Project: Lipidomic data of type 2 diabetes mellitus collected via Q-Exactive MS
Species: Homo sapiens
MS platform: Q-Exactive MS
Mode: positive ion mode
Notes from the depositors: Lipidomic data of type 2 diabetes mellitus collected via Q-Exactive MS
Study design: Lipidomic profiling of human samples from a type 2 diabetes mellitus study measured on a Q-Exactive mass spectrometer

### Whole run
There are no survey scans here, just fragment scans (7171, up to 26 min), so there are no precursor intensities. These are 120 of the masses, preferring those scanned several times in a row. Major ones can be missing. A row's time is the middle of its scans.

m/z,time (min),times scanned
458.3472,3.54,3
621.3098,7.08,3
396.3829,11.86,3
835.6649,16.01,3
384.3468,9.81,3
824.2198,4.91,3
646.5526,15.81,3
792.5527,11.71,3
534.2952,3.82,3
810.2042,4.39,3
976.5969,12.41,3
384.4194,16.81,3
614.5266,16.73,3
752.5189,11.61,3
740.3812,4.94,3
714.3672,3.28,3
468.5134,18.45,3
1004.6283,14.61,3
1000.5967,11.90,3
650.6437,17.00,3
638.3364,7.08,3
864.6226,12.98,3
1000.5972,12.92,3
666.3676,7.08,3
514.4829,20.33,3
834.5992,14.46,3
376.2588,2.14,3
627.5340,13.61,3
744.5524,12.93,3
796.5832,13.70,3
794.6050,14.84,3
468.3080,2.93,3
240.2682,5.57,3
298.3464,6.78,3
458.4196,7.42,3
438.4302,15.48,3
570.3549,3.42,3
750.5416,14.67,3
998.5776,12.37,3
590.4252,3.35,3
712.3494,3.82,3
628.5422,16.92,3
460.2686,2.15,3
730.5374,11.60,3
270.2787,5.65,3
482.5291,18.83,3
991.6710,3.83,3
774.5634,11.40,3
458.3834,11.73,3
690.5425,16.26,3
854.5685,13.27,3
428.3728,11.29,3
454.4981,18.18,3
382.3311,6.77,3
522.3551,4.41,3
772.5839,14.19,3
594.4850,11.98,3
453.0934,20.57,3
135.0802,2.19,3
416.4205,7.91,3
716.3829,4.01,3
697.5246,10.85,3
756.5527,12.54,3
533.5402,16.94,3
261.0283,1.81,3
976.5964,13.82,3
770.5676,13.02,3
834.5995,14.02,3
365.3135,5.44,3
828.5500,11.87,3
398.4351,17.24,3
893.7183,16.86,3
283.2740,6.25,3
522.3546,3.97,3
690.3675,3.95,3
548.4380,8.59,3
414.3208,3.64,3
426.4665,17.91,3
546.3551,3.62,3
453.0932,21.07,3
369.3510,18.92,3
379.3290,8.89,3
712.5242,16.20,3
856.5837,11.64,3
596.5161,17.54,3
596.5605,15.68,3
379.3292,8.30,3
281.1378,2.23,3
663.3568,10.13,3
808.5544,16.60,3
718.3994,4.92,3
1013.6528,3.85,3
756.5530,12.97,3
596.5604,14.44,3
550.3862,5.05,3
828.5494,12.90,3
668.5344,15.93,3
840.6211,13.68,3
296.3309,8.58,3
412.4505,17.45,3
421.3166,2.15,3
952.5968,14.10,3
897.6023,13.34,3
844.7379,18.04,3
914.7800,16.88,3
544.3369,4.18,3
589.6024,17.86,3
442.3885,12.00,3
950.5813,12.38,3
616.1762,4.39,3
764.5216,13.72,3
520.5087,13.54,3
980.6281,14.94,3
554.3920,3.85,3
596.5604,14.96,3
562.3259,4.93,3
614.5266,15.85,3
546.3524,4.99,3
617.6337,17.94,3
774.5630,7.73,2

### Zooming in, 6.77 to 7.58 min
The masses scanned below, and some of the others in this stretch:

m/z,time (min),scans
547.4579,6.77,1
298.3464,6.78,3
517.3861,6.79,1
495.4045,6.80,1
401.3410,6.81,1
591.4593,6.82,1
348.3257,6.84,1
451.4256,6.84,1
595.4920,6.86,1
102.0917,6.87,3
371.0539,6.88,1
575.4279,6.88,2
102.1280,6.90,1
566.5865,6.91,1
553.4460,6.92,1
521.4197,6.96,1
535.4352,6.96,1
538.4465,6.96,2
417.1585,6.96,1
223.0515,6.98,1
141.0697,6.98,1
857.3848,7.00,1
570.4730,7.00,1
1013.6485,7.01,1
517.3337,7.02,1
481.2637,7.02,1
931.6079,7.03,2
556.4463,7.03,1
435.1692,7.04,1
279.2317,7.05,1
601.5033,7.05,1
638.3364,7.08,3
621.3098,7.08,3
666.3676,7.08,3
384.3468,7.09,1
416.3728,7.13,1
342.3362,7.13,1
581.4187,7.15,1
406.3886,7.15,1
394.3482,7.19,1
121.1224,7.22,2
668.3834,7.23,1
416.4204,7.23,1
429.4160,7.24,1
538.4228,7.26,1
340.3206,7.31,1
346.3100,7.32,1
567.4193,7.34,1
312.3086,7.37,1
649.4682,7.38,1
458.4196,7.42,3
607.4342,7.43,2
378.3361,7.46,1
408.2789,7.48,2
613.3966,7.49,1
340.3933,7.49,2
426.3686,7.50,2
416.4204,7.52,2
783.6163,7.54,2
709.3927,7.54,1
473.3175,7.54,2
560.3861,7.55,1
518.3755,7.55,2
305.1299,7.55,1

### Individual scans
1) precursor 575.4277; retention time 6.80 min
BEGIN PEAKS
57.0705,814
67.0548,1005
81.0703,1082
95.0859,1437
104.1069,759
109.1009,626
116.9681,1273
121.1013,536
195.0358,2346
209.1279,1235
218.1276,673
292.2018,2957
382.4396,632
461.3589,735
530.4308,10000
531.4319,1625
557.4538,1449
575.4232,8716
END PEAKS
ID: Fragments with one fitting formula: 121.1013 C9H13+, 109.1009 C8H13+, 104.1069 C5H14NO+, 95.0859 C7H11+, 81.0703 C6H9+, 67.0548 C5H7+, 57.0705 C4H9+.

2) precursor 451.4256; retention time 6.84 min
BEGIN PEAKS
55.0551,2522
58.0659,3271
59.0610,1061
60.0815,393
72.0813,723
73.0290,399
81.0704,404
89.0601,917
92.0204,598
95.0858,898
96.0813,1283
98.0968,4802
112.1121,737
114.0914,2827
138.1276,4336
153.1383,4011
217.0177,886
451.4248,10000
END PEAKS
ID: Fragments with one fitting formula: 138.1276 C9H16N+, 114.0914 C6H12NO+, 112.1121 C7H14N+, 98.0968 C6H12N+, 96.0813 C6H10N+, 95.0858 C7H11+, 89.0601 C4H9O2+, 81.0704 C6H9+, 73.0290 C3H5O2+, 72.0813 C4H10N+, 59.0610 C2H7N2+. Possible markers: 89.0601 (polyethylene glycol unit).

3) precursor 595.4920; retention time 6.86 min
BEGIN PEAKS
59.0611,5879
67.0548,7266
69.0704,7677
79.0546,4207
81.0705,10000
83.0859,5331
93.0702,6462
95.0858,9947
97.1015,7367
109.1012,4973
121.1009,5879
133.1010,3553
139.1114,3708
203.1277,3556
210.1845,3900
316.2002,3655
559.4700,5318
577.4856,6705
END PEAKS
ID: Likely formula C36H66O6 ([M+H]+, ion C36H67O6+). Estimated probability 0.87.
Assigned peaks: 67.0548 C5H7+ | 69.0704 C5H9+ | 79.0546 C6H7+ | 81.0705 C6H9+ | 83.0859 C6H11+ | 93.0702 C7H9+ | 95.0858 C7H11+ | 97.1015 C7H13+ | 109.1012 C8H13+ | 121.1009 C9H13+ | 133.1010 C10H13+ | 139.1114 C9H15O+ | 203.1277 C10H19O4+ | 577.4856 C36H65O5+ loss of H2O

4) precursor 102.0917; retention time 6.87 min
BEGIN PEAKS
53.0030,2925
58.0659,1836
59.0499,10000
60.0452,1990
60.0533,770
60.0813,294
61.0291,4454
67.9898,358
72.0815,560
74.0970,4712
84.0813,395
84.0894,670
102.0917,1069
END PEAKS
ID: Ion formula probably C5H12NO+. Estimated probability 0.90.
Assigned peaks: 58.0659 C3H8N+ loss of C2H4O | 59.0499 C3H7O+ loss of C2H5N | 60.0452 C2H6NO+ loss of C3H6 | 72.0815 C4H10N+ loss of CH2O | 74.0970 C4H12N+ loss of CO | 102.0917 precursor

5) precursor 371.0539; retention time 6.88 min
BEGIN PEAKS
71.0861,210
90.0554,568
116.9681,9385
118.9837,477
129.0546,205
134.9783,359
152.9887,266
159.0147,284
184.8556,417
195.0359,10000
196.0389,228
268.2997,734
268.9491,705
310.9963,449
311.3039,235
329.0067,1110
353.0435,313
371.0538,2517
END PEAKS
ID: Likely metal adduct ion. Estimated probability 0.78.

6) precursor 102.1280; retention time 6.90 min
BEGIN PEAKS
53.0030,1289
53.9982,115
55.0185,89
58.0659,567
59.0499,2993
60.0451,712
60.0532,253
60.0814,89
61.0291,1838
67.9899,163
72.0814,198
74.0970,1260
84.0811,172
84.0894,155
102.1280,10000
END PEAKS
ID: Ion formula probably C6H16N+. May be an in-source fragment.

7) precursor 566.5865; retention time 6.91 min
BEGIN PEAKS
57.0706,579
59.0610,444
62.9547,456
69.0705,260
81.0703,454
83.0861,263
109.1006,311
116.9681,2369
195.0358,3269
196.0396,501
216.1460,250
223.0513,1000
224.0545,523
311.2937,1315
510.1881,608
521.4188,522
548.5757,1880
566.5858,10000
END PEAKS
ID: Fragments with one fitting formula: 83.0861 C6H11+, 81.0703 C6H9+, 69.0705 C5H9+, 59.0610 C2H7N2+.

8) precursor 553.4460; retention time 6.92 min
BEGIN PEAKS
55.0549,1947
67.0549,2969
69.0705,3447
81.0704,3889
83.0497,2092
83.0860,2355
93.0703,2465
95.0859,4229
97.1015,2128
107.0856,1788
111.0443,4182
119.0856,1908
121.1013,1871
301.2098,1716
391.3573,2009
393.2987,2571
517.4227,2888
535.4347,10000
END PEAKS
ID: Fragments with one fitting formula: 121.1013 C9H13+, 119.0856 C9H11+, 111.0443 C6H7O2+, 107.0856 C8H11+, 97.1015 C7H13+, 95.0859 C7H11+, 93.0703 C7H9+, 83.0860 C6H11+, 83.0497 C5H7O+, 81.0704 C6H9+, 69.0705 C5H9+, 67.0549 C5H7+.

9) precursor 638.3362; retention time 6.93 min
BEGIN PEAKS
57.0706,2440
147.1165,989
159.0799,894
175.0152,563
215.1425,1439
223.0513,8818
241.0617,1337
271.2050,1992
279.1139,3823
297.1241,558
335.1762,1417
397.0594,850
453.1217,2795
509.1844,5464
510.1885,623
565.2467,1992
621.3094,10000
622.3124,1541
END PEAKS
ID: Ion formula C33H54NO7P2+; adduct and structure open.

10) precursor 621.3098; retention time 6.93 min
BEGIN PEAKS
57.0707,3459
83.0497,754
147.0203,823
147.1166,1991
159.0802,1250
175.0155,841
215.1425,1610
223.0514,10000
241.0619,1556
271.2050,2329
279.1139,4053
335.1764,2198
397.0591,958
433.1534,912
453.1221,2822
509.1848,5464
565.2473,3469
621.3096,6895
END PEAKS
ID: Likely formula C33H50O7P2 ([M+H]+, ion C33H51O7P2+). Estimated probability 0.98. Likely class: Benzene and substituted derivatives.
Assigned peaks: 57.0707 C4H9+ | 83.0497 C5H7O+ | 147.0203 C5H8O3P+ | 147.1166 C11H15+ | 159.0802 C11H11O+ | 175.0155 C6H8O4P+ | 215.1425 C15H19O+ | 223.0514 C11H12O3P+ | 335.1764 C12H33O6P2+ | 509.1848 C25H35O7P2+ | 565.2473 C29H43O7P2+ loss of C4H8 | 621.3096 precursor

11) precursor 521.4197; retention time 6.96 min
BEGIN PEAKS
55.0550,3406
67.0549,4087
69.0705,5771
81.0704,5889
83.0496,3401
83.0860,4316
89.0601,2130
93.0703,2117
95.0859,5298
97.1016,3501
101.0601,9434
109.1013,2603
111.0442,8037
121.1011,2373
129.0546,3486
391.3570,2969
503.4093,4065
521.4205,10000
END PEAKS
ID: Fragments with one fitting formula: 129.0546 C6H9O3+, 121.1011 C9H13+, 111.0442 C6H7O2+, 109.1013 C8H13+, 101.0601 C5H9O2+, 97.1016 C7H13+, 95.0859 C7H11+, 93.0703 C7H9+, 89.0601 C4H9O2+, 83.0860 C6H11+, 83.0496 C5H7O+, 81.0704 C6H9+, 69.0705 C5H9+, 67.0549 C5H7+. Possible markers: 89.0601 (polyethylene glycol unit). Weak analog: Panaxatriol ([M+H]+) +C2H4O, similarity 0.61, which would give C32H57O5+.

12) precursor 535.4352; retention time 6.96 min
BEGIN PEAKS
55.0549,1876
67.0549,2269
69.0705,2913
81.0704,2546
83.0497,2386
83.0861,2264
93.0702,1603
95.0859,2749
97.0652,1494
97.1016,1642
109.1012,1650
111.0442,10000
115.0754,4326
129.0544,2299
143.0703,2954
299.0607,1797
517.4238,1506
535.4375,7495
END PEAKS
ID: Level 4: C33H59O5+.
Assigned peaks: 55.0549 C4H7+ | 67.0549 C5H7+ | 69.0705 C5H9+ | 81.0704 C6H9+ | 83.0497 C5H7O+ | 83.0861 C6H11+ | 93.0702 C7H9+ | 95.0859 C7H11+ | 97.0652 C6H9O+ | 97.1016 C7H13+ | 109.1012 C8H13+ | 111.0442 C6H7O2+ | 115.0754 C6H11O2+ | 129.0544 C6H9O3+ | 143.0703 C7H11O3+ | 535.4375 precursor

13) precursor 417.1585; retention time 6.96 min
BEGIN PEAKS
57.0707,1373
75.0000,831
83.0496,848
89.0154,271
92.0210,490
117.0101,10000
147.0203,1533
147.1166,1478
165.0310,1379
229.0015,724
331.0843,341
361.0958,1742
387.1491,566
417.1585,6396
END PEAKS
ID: [M+H]+ of C19H30O6P2; a weak lead is CC(C)(C)c1ccc(OP2OCC3(COP(O)OC3)CO2)c(C(C)(C)C)c1 or something close to it. Estimated probability 0.51.
Assigned peaks: 57.0707 C4H9+ | 83.0496 C5H7O+ | 147.0203 C5H8O3P+ | 147.1166 C11H15+ | 387.1491 C18H29O5P2+ loss of CH2O | 417.1585 precursor
Possible structures for C19H30O6P2 [M+H]+ (probability): CC(C)(C)c1ccc(OP2OCC3(COP(O)OC3)CO2)c(C(C)(C)C)c1: 0.42 | CCCCOP1OCC2(CO1)COP(Oc1ccc(C(C)(C)C)cc1)OC2 (in silico): 0.03 | none of these: 0.55

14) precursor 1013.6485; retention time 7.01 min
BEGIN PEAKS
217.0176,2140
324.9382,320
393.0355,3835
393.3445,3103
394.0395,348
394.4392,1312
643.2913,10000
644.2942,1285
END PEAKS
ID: Ion formula probably C48H100N2NaO14P2+. Another ion of the same compound would help confirm this.

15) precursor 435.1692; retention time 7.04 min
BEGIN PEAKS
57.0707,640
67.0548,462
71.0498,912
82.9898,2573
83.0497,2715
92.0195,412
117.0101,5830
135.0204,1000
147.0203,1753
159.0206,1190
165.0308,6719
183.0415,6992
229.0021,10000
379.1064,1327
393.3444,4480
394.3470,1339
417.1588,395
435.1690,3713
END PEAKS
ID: Likely formula C19H32O7P2 ([M+H]+, ion C19H33O7P2+). Estimated probability 0.93. Likely class: Benzene and substituted derivatives.
Assigned peaks: 57.0707 C4H9+ | 67.0548 C5H7+ | 71.0498 C4H7O+ | 82.9898 H4O3P+ | 83.0497 C5H7O+ | 135.0204 C4H8O3P+ | 147.0203 C5H8O3P+ | 159.0206 C6H8O3P+ | 165.0308 C5H10O4P+ | 229.0021 C5H11O6P2+ | 435.1690 precursor
Possible structures for C19H32O7P2 [M+H]+ (probability): CC(C)(C)c1ccc(OP2OCC(CO)(COP(O)O)CO2)c(C(C)(C)C)c1 (in silico): 0.20 | none of these: 0.80

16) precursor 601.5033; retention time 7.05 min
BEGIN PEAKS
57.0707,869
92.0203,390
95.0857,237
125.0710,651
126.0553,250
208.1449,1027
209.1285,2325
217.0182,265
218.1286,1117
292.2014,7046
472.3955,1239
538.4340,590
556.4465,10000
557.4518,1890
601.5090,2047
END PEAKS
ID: Mass differences fit C2H7N to 556.4465. Fragments with one fitting formula: 125.0710 C6H9N2O+.

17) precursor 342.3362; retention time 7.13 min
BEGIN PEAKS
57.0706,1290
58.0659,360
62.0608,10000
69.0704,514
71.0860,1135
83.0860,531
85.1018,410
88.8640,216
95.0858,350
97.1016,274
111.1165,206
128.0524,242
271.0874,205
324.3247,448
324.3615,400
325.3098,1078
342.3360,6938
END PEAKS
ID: Level 3: NAE 19:0 | C21H43NO2 | [M+H]+.
Assigned peaks: 57.0706 C4H9+ | 62.0608 C2H8NO+ | 69.0704 C5H9+ | 71.0860 C5H11+ | 83.0860 C6H11+ | 85.1018 C6H13+ | 325.3098 C21H41O2+ loss of NH3 | 342.3360 precursor

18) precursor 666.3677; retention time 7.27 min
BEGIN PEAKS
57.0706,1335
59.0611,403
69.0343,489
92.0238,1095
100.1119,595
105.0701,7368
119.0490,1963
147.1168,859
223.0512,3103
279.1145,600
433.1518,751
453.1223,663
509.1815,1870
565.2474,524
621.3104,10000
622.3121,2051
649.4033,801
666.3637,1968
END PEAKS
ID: Fragments with one fitting formula: 147.1168 C11H15+, 119.0490 C8H7O+, 105.0701 C8H9+, 100.1119 C6H14N+.

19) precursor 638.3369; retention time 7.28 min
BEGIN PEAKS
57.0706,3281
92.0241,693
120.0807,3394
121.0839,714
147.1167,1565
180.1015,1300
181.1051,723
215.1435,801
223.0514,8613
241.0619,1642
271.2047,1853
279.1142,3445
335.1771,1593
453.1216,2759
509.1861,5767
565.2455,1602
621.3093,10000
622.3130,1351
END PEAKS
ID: This mass peaks at the same time as that of scan 10, and the two masses fit one molecule, C33H50O7P2, as [M+H]+ there and [M+NH4]+ here. So this ion is probably C33H54NO7P2+.
Assigned peaks: 57.0706 C4H9+ | 147.1167 C11H15+ | 180.1015 C10H14NO2+ | 215.1435 C15H19O+ | 223.0514 C11H12O3P+ | 279.1142 C15H20O3P+ | 335.1771 C19H28O3P+ | 509.1861 C25H35O7P2+

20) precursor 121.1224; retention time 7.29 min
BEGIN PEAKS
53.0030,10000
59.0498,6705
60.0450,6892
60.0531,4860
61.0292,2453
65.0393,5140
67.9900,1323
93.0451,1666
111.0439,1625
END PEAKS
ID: Not annotated.

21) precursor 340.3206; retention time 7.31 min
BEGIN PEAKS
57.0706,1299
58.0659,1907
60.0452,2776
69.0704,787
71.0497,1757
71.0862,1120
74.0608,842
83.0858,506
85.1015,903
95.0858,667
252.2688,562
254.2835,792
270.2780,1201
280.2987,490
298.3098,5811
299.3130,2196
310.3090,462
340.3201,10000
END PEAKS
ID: Ion formula C21H42NO2+; adduct and structure open. Estimated probability 0.99.
Assigned peaks: 57.0706 C4H9+ | 58.0659 C3H8N+ | 60.0452 C2H6NO+ | 69.0704 C5H9+ | 71.0497 C4H7O+ | 71.0862 C5H11+ | 74.0608 C3H8NO+ | 83.0858 C6H11+ | 85.1015 C6H13+ | 95.0858 C7H11+ | 252.2688 C17H34N+ loss of C4H8O2 | 340.3201 precursor

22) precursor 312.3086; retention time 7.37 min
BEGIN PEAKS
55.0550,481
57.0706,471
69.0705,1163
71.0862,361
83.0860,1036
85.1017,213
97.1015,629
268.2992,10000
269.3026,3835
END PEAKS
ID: Ion formula probably C19H39N2O+. What was isolated is the M+1 isotope of that ion.

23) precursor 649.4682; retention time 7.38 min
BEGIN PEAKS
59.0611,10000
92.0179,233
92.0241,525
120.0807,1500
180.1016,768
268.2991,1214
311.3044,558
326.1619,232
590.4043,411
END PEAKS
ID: Fragments with one fitting formula: 120.0807 C8H10N+, 92.0241 C4H2N3+. Possible markers: 120.0807 (phenylalanine immonium).

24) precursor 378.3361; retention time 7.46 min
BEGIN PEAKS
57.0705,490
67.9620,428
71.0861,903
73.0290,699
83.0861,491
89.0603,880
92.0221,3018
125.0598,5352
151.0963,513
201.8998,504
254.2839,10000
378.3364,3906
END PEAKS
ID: Ion formula probably C24H44NO2+. Estimated probability 0.73.
Assigned peaks: 57.0705 C4H9+ | 71.0861 C5H11+ | 73.0290 C3H5O2+ | 83.0861 C6H11+ | 125.0598 C7H9O2+ | 254.2839 C17H36N+ | 378.3364 precursor
Possible structures for C24H43NO2 [M+H]+ (probability): CCCCCCCCCCCCCCCCNCCc1ccc(O)c(O)c1: 0.28 | none of these: 0.72

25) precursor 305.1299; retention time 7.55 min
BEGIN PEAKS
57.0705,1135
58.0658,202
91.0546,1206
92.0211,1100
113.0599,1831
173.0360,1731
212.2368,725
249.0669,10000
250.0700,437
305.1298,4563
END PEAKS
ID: Fragments with one fitting formula: 113.0599 C6H9O2+, 91.0546 C7H7+.

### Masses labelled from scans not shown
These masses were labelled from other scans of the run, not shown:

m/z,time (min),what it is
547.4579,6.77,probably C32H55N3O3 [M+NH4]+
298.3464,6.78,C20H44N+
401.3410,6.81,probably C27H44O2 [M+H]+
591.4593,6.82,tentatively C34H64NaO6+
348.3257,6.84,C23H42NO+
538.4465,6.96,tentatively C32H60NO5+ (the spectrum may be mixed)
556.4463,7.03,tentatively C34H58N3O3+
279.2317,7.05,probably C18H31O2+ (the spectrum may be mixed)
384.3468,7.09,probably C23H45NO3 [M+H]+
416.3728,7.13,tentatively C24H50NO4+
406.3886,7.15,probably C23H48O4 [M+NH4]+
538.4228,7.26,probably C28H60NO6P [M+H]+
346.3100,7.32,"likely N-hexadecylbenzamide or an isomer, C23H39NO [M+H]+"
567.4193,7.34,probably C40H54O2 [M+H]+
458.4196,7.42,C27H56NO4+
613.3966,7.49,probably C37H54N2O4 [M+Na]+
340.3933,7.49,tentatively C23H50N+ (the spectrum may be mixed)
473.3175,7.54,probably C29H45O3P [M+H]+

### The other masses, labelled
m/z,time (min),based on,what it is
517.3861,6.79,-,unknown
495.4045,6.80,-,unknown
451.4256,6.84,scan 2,unknown
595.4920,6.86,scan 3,probably C36H66O6 [M+H]+
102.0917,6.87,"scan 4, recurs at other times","tentatively C5H12NO+ (perhaps background, or a peak's tail)"
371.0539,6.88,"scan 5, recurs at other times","probably a metal adduct ion (perhaps background, or a peak's tail)"
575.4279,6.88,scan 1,unknown
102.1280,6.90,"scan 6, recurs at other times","tentatively C6H16N+ (perhaps background, or a peak's tail)"
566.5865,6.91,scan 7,unknown
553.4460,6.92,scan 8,unknown
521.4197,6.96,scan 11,unknown
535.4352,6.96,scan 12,C33H59O5+
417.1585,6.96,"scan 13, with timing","tentatively CC(C)(C)c1ccc(OP2OCC3(COP(O)OC3)CO2)c(C(C)(C)C)c1 or an isomer, C19H30O6P2 [M+H]+, usually a lab contaminant, though it may just be [M+H-H2O]+ of the molecule that gives 435.1692 (C19H32O7P2)"
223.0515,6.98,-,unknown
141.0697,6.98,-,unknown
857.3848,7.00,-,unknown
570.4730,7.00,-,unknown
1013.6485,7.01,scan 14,tentatively C48H100N2NaO14P2+
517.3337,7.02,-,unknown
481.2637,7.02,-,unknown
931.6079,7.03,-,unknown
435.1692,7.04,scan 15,probably C19H32O7P2 [M+H]+
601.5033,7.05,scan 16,unknown
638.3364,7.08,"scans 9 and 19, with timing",probably [M+NH4]+ of the molecule that gives 621.3098 (C33H50O7P2)
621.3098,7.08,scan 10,probably C33H50O7P2 [M+H]+
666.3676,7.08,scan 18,unknown
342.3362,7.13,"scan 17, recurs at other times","NAE 19:0, C21H43NO2 [M+H]+ (perhaps background, or a peak's tail)"
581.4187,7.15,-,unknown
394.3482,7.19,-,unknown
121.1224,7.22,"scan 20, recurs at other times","unknown (perhaps background, or a peak's tail)"
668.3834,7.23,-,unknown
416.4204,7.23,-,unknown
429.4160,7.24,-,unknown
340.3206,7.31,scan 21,C21H42NO2+
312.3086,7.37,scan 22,perhaps an isotope peak of C19H39N2O+
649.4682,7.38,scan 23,unknown
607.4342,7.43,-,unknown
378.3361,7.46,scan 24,tentatively C24H44NO2+
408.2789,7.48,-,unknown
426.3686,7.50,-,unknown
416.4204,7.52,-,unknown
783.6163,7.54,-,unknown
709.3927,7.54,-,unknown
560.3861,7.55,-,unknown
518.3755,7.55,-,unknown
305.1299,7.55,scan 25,unknown

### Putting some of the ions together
- At 7.08 min, 2 masses probably come from one molecule, C33H50O7P2: 621.3098 [M+H]+ and 638.3364 [M+NH4]+.